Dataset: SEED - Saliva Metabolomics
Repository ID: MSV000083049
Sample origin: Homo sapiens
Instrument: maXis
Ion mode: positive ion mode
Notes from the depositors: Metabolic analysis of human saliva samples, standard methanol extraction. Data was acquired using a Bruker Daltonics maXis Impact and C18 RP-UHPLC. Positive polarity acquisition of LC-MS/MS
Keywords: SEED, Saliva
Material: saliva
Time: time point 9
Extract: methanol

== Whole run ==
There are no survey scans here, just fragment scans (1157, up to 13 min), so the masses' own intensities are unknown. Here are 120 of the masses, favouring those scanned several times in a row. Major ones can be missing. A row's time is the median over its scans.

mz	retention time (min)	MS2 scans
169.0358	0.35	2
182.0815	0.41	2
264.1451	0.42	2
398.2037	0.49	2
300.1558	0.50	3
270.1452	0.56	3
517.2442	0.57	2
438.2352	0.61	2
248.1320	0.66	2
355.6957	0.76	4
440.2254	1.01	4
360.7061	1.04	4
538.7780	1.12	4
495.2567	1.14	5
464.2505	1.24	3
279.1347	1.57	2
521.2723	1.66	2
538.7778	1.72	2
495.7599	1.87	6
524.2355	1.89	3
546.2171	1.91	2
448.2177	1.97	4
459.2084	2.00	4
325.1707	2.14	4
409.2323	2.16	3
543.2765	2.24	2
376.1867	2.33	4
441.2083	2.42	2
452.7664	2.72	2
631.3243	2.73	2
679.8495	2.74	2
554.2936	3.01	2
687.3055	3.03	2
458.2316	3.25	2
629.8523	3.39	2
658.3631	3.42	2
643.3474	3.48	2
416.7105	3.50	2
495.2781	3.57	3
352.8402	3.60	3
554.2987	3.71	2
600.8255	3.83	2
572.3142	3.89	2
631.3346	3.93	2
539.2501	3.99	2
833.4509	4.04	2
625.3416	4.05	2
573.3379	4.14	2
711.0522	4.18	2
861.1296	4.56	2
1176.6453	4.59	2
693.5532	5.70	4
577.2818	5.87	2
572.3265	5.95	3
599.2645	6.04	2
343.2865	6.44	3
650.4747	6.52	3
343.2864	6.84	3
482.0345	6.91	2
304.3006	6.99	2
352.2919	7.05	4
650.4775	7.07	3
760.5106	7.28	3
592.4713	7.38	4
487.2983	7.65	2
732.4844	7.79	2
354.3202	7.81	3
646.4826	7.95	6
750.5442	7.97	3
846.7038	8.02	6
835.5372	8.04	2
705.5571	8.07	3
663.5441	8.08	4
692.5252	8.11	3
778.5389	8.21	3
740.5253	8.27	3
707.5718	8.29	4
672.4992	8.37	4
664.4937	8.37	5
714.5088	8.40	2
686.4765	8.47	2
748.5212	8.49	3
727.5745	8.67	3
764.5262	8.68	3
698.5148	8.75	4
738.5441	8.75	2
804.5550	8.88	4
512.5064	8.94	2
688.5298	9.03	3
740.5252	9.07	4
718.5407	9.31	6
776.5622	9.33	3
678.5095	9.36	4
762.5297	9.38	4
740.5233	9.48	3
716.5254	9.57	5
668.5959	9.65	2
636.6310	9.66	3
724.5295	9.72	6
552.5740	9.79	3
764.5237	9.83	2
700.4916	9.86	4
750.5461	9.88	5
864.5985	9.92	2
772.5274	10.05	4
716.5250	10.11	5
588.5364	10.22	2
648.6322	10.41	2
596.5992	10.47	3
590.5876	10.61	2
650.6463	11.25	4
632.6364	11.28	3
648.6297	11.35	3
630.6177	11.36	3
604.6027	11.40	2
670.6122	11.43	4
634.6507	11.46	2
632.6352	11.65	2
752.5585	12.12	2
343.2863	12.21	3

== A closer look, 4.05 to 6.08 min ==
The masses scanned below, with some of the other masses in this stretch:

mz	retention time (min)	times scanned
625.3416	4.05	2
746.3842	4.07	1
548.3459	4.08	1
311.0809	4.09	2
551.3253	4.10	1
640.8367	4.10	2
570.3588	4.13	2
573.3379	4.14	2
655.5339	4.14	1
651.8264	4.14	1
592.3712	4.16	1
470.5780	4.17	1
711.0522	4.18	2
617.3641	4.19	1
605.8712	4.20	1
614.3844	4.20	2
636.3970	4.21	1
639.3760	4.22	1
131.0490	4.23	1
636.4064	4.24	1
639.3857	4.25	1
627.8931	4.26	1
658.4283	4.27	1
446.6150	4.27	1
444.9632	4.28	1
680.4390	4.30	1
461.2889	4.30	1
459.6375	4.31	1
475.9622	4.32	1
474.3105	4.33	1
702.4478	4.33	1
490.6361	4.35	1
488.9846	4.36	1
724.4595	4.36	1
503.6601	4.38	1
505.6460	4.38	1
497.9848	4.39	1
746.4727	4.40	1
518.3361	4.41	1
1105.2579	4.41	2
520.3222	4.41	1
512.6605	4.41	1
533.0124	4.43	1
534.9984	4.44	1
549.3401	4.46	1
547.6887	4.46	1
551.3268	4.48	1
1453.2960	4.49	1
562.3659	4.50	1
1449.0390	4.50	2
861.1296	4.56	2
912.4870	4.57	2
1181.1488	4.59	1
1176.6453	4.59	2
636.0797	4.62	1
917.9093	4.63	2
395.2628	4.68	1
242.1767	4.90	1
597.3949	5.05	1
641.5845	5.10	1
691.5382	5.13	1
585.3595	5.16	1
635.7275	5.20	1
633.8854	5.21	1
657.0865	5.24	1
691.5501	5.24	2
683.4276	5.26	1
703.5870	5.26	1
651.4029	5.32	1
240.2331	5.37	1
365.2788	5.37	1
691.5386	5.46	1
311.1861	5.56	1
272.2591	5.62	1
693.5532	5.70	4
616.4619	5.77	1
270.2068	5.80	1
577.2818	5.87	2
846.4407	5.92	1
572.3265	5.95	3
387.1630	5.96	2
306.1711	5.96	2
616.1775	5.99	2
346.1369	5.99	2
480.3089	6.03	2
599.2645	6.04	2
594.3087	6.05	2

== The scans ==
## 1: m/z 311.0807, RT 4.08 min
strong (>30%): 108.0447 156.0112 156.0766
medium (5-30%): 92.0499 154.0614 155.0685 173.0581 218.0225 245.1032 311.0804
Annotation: [M+H]+ of C12H14N4O4S, probably Sulfadimethoxine, COc1cc(NS(=O)(=O)c2ccc(N)cc2)nc(OC)n1. (p = 0.79).
Peaks:
- m/z 311.0804 C12H15N4O4S+ (precursor)
- m/z 245.1032 C12H13N4O2+ (H2O2S lost)
- m/z 218.0225 C6H8N3O4S+ from *S(=O)(=O)Nc1cc(OC)nc(OC)n1
- m/z 156.0766 C6H10N3O2+ from *Nc1cc(OC)nc(OC)n1
- m/z 156.0112 C6H6NO2S+ from *S(=O)(=O)c1ccc(N)cc1
- m/z 154.0614 C6H8N3O2+ from *Nc1cc(OC)nc(OC)n1
- m/z 108.0447 C6H6NO+
- m/z 92.0499 C6H6N+ from *c1ccc(N)cc1
Possible structures for C12H14N4O4S [M+H]+ (probability):
- Sulfadimethoxine, COc1cc(NS(=O)(=O)c2ccc(N)cc2)nc(OC)n1 (0.79)
- sulphamoprine, COc1cc(OC)nc(NS(=O)(=O)c2ccc(N)cc2)n1 (0.09)
- Sulfadoxine, COc1ncnc(NS(=O)(=O)c2ccc(N)cc2)c1OC (0.05)
- something else (0.07)

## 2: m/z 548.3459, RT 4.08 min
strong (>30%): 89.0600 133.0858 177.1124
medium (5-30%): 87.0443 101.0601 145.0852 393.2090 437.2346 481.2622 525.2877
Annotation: By mass alone: 89.0600 C4H9O2+, 87.0443 C4H7O2+. Often a marker: 89.0600 (polyethylene glycol unit); isomers are possible. No formula scored well. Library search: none.

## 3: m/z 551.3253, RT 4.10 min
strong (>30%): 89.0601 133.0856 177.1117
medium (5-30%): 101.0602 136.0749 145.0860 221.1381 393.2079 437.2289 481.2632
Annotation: By mass alone: 89.0601 C4H9O2+. Often a marker: 89.0601 (polyethylene glycol unit); isomers are possible. No formula scored well. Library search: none.

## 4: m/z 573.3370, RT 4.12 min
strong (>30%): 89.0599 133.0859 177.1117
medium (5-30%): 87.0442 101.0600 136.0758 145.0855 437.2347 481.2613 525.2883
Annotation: By mass alone: 89.0599 C4H9O2+, 87.0442 C4H7O2+. Often a marker: 89.0599 (polyethylene glycol unit); isomers are possible. No formula scored well. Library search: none.

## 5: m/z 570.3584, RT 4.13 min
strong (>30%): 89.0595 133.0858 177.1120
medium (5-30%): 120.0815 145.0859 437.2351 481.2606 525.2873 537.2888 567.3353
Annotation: By mass alone: 120.0815 C8H10N+, 89.0595 C4H9O2+. Often a marker: 89.0595 (polyethylene glycol unit); isomers are possible. No formula scored well. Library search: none.

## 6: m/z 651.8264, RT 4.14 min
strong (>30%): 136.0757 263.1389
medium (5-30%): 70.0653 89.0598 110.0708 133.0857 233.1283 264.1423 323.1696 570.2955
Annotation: By mass alone: 89.0598 C4H9O2+, 70.0653 C4H8N+. Often a marker: 89.0598 (polyethylene glycol unit), 70.0653 (proline immonium); isomers are possible. No formula scored well. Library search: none.

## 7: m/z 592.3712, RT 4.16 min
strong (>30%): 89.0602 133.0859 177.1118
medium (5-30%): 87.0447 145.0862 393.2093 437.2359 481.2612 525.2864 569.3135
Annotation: By mass alone: 89.0602 C4H9O2+, 87.0447 C4H7O2+. Often a marker: 89.0602 (polyethylene glycol unit); isomers are possible. No formula scored well. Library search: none.

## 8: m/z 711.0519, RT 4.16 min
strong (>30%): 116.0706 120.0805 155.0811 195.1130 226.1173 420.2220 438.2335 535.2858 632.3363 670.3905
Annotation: By mass alone: 116.0706 C5H10NO2+. No formula scored well. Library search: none.

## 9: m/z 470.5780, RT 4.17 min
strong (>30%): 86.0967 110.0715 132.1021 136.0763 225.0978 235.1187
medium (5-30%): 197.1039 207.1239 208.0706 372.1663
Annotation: By mass alone: 86.0967 C5H12N+. Often a marker: 86.0967 (leucine or isoleucine immonium); isomers are possible. No formula scored well. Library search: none.

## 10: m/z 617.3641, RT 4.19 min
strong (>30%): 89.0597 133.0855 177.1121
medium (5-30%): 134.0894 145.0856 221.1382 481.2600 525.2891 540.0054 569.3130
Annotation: By mass alone: 89.0597 C4H9O2+. Often a marker: 89.0597 (polyethylene glycol unit); isomers are possible. No formula scored well. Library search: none.

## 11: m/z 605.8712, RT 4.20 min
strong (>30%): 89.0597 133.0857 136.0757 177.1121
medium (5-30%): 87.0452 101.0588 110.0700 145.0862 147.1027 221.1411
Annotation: By mass alone: 147.1027 C7H15O3+, 89.0597 C4H9O2+, 87.0452 C4H7O2+. Often a marker: 89.0597 (polyethylene glycol unit); isomers are possible. No formula scored well. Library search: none.

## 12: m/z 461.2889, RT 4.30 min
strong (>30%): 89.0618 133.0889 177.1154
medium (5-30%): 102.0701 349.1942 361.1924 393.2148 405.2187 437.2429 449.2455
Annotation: Ion formula probably C25H42NaO6+. This spectrum alone may not be enough to confirm it. Much of the strong signal is not assigned to this ion.

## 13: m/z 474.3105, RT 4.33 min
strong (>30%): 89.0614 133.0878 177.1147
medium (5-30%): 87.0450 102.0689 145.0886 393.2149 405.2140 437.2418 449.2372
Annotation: By mass alone: 87.0450 C4H7O2+. No formula scored well. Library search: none.

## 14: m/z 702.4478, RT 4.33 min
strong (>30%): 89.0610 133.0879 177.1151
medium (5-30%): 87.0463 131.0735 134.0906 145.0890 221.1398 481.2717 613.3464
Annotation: By mass alone: 89.0610 C4H9O2+. Often a marker: 89.0610 (polyethylene glycol unit); isomers are possible. No formula scored well. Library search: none.

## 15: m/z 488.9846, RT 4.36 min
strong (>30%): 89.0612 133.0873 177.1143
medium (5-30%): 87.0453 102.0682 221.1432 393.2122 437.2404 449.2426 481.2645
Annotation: By mass alone: 87.0453 C4H7O2+. No formula scored well. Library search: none.

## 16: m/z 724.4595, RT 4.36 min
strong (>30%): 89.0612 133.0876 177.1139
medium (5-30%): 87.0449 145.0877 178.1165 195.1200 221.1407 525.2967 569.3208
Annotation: By mass alone: 89.0612 C4H9O2+, 87.0449 C4H7O2+. Often a marker: 89.0612 (polyethylene glycol unit); isomers are possible. No formula scored well. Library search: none.

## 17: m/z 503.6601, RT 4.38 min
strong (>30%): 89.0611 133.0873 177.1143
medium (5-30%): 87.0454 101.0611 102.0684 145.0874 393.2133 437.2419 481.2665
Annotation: By mass alone: 101.0611 C5H9O2+, 89.0611 C4H9O2+, 87.0454 C4H7O2+. Often a marker: 89.0611 (polyethylene glycol unit); isomers are possible. No formula scored well. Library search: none.

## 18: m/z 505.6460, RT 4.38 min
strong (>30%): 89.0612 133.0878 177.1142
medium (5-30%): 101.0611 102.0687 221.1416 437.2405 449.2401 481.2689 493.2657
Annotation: By mass alone: 101.0611 C5H9O2+, 89.0612 C4H9O2+. Often a marker: 89.0612 (polyethylene glycol unit); isomers are possible. No formula scored well. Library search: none.

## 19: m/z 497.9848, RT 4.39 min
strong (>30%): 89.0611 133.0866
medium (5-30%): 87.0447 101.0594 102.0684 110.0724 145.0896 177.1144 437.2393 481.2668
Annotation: By mass alone: 89.0611 C4H9O2+, 87.0447 C4H7O2+. Often a marker: 89.0611 (polyethylene glycol unit); isomers are possible. No formula scored well. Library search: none.

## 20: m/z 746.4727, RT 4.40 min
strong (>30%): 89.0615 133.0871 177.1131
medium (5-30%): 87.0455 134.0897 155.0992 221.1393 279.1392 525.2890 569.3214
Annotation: By mass alone: 133.0871 C6H13O3+, 87.0455 C4H7O2+. Often a marker: 133.0871 (polyethylene glycol unit); isomers are possible. No formula scored well. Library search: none.

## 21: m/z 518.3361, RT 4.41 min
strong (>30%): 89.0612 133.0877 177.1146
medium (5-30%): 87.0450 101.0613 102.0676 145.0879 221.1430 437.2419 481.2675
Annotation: By mass alone: 89.0612 C4H9O2+, 87.0450 C4H7O2+. Often a marker: 89.0612 (polyethylene glycol unit); isomers are possible. No formula scored well. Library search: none.

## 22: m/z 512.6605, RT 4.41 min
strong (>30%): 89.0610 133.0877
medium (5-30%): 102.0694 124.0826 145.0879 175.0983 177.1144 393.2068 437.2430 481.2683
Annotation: By mass alone: 89.0610 C4H9O2+. Often a marker: 89.0610 (polyethylene glycol unit); isomers are possible. No formula scored well. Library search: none.

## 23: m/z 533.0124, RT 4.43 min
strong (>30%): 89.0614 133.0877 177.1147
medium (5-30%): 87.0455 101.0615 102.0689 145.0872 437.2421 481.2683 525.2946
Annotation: By mass alone: 145.0872 C7H13O3+, 87.0455 C4H7O2+. No formula scored well. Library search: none.

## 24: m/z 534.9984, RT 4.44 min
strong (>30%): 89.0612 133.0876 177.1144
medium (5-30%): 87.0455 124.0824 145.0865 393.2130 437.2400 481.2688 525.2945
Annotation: By mass alone: 89.0612 C4H9O2+, 87.0455 C4H7O2+. Often a marker: 89.0612 (polyethylene glycol unit); isomers are possible. No formula scored well. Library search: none.

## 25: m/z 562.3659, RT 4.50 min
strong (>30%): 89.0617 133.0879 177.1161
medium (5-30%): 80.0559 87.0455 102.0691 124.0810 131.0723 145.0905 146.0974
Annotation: By mass alone: 146.0974 C10H12N+. No formula scored well. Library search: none.

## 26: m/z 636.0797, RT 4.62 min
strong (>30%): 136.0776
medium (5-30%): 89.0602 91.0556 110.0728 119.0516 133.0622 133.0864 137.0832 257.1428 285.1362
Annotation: By mass alone: 91.0556 C7H7+, 89.0602 C4H9O2+. No formula scored well. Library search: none.

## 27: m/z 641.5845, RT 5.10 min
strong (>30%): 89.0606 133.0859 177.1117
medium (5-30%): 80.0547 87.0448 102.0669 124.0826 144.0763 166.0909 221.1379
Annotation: By mass alone: 144.0763 C5H10N3O2+, 89.0606 C4H9O2+, 87.0448 C4H7O2+. Often a marker: 89.0606 (polyethylene glycol unit); isomers are possible. No formula scored well. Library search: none.

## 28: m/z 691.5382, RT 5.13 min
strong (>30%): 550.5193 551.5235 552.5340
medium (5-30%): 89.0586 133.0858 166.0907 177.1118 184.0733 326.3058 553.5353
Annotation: Ion formula probably C37H76N2O7P+. (p = 0.59).
Peaks:
- m/z 552.5340 C35H70NO3+ (C2H6NO4P lost)
- m/z 550.5193 C35H68NO3+ (C2H8NO4P lost)
- m/z 326.3058 C20H40NO2+
- m/z 184.0733 C5H15NO4P+

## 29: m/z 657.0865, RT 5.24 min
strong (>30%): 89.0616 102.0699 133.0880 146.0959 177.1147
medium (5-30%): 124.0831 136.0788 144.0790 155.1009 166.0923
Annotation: No formula scored well. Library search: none.

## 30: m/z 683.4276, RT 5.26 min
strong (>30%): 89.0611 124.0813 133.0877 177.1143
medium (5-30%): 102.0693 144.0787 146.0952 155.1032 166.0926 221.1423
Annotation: By mass alone: 89.0611 C4H9O2+. Often a marker: 89.0611 (polyethylene glycol unit); isomers are possible. No formula scored well. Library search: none.

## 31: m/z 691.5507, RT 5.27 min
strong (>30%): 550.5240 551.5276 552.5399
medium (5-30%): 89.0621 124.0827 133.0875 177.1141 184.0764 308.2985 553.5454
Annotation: Reads as inorganic or metal-containing ion. (p = 0.80)

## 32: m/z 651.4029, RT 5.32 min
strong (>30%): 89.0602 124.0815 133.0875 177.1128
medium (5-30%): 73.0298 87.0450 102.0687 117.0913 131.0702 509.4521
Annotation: By mass alone: 89.0602 C4H9O2+, 87.0450 C4H7O2+, 73.0298 C3H5O2+. Often a marker: 89.0602 (polyethylene glycol unit); isomers are possible. No formula scored well. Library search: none.

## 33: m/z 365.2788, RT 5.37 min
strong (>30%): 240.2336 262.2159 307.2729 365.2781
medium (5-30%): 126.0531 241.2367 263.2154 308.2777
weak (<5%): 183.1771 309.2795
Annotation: [M+Na]+ of C19H38N2O3: Lauramidopropyl betaine, CCCCCCCCCCCC(=O)NCCC[N+](C)(C)CC(=O)[O-], or an isomer much like it. (p = 0.97).
Peaks:
- m/z 365.2781 C19H38N2NaO3+ (precursor)
- m/z 307.2729 C17H36N2NaO+ (C2H2O2 lost)
- m/z 240.2336 C15H30NO+ (C4H8NNaO2 lost)
- m/z 126.0531 C4H9NNaO2+

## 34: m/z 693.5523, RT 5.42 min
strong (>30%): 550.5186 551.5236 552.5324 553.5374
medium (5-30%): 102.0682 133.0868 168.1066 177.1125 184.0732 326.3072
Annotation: Composition C37H78N2O7P+; not identified further. (p = 0.98). Class: Organic phosphoric acids and derivatives.
Peaks:
- m/z 550.5186 C35H68NO3+
- m/z 326.3072 C20H40NO2+
- m/z 184.0732 C5H15NO4P+

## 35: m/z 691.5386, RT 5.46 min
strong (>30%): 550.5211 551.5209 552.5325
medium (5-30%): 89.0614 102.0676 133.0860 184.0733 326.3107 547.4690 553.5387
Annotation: Ion formula probably C37H76N2O7P+. (p = 0.59).
Peaks:
- m/z 550.5211 C35H68NO3+ (C2H8NO4P lost)
- m/z 184.0733 C5H15NO4P+

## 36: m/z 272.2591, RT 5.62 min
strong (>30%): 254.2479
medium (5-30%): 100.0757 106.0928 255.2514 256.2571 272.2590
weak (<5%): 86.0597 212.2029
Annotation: Likely formula C16H33NO2 ([M+H]+, ion C16H34NO2+). (p = 0.80).
Peaks:
- m/z 272.2590 C16H34NO2+ (precursor)
- m/z 254.2479 C16H32NO+ (H2O lost)
- m/z 100.0757 C5H10NO+ (C11H24O lost)
- m/z 86.0597 C4H8NO+ (C12H26O lost)
Possible structures for C16H33NO2 [M+H]+ (probability):
- CCCCCCCCCCCCN1CCOC(O)C1 (in silico) (0.11)
- something else (0.89)

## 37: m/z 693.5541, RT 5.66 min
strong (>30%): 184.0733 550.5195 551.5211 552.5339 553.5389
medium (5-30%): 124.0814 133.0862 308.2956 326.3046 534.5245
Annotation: Composition C37H78N2O7P+; not identified further. (p = 0.98).
Peaks:
- m/z 552.5339 C35H70NO3+ (C2H8NO4P lost)
- m/z 550.5195 C35H68NO3+
- m/z 534.5245 C35H68NO2+
- m/z 326.3046 C20H40NO2+
- m/z 308.2956 C20H38NO+
- m/z 184.0733 C5H15NO4P+

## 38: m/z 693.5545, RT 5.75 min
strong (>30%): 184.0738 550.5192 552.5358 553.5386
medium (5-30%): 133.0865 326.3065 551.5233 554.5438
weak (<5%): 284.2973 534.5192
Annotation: Composition C37H78N2O7P+; not identified further. (p = 0.98).
Peaks:
- m/z 552.5358 C35H70NO3+ (C2H8NO4P lost)
- m/z 550.5192 C35H68NO3+
- m/z 326.3065 C20H40NO2+
- m/z 184.0738 C5H15NO4P+

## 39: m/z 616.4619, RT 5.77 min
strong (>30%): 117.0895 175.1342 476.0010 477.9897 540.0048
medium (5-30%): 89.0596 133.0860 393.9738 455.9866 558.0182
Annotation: Composition C30H66NO11+; not identified further. Much of the strong signal is not assigned to this ion.

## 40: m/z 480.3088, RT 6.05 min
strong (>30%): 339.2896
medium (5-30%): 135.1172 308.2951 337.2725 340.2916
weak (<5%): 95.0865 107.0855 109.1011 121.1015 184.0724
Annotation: lysophosphatidylethanolamine; LPE 18:1; C23H46NO7P; [M+H]+.
Peaks:
- m/z 339.2896 C21H39O3+ (C2H8NO4P lost)
- m/z 337.2725 C21H37O3+
- m/z 308.2951 C20H38NO+ (C3H9O6P lost)
- m/z 135.1172 C10H15+
- m/z 109.1011 C8H13+
- m/z 95.0865 C7H11+

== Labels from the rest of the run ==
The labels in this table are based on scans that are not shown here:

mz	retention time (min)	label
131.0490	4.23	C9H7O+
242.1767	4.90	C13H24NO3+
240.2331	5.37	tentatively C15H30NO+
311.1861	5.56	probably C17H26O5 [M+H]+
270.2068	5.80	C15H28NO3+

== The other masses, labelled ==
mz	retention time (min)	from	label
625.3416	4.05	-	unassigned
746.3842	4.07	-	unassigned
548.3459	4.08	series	likely an ethoxylated polymer, in a series with steps of C2H4O
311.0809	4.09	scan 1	likely Sulfadimethoxine, C12H14N4O4S [M+H]+, often an added standard
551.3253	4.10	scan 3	unassigned
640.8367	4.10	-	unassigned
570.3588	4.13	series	likely an ethoxylated polymer, in a series with steps of C2H4O
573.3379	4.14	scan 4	unassigned
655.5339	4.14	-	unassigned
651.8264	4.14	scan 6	unassigned
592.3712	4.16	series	likely an ethoxylated polymer, in a series with steps of C2H4O
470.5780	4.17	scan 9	unassigned
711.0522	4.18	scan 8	unassigned
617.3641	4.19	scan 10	unassigned
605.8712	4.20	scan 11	unassigned
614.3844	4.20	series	likely an ethoxylated polymer, in a series with steps of C2H4O
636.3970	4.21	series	likely an ethoxylated polymer, in a series with steps of C2H4O
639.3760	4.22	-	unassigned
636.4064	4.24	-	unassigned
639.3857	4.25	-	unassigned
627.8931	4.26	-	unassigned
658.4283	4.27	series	likely an ethoxylated polymer, in a series with steps of C2H4O
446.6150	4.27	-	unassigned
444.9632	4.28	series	likely an ethoxylated polymer, in a series with steps of C2H4O
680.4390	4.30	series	likely an ethoxylated polymer, in a series with steps of C2H4O
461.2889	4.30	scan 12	tentatively C25H42NaO6+ (the spectrum may be mixed)
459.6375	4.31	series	likely an ethoxylated polymer, in a series with steps of C2H4O
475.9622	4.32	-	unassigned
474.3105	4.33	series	likely an ethoxylated polymer, in a series with steps of C2H4O
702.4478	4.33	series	likely an ethoxylated polymer, in a series with steps of C2H4O
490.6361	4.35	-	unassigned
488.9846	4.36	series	likely an ethoxylated polymer, in a series with steps of C2H4O
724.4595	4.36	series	likely an ethoxylated polymer, in a series with steps of C2H4O
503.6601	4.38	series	likely an ethoxylated polymer, in a series with steps of C2H4O
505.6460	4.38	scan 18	unassigned
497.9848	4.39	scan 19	unassigned
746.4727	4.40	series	likely an ethoxylated polymer, in a series with steps of C2H4O
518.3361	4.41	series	likely an ethoxylated polymer, in a series with steps of C2H4O
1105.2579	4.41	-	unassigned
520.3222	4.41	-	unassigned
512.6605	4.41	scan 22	unassigned
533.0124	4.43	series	likely an ethoxylated polymer, in a series with steps of C2H4O
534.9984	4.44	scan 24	unassigned
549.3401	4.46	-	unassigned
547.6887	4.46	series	likely an ethoxylated polymer, in a series with steps of C2H4O
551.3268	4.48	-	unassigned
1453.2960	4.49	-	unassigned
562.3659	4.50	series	likely an ethoxylated polymer, in a series with steps of C2H4O
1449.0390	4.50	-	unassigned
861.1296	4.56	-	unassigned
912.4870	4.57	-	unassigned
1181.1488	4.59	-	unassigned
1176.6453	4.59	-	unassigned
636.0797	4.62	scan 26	unassigned
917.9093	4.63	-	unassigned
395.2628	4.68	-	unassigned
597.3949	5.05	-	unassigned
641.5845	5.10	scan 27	unassigned
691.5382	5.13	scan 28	tentatively C37H76N2O7P+
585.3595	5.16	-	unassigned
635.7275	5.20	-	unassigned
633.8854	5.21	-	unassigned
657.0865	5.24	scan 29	unassigned
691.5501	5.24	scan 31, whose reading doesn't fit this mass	unassigned
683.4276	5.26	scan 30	unassigned
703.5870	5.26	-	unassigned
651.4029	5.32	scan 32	unassigned
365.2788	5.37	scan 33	Lauramidopropyl betaine or an isomer, C19H38N2O3 [M+Na]+, usually a lab contaminant
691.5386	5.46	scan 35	tentatively C37H76N2O7P+
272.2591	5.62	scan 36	probably C16H33NO2 [M+H]+
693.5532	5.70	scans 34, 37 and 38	C37H78N2O7P+
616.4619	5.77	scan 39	probably C30H66NO11+ (the spectrum may be mixed)
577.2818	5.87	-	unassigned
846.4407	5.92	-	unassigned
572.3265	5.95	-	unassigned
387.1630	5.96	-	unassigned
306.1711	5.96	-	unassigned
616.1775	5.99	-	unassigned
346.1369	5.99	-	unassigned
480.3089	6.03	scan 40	LPE 18:1, C23H46NO7P [M+H]+
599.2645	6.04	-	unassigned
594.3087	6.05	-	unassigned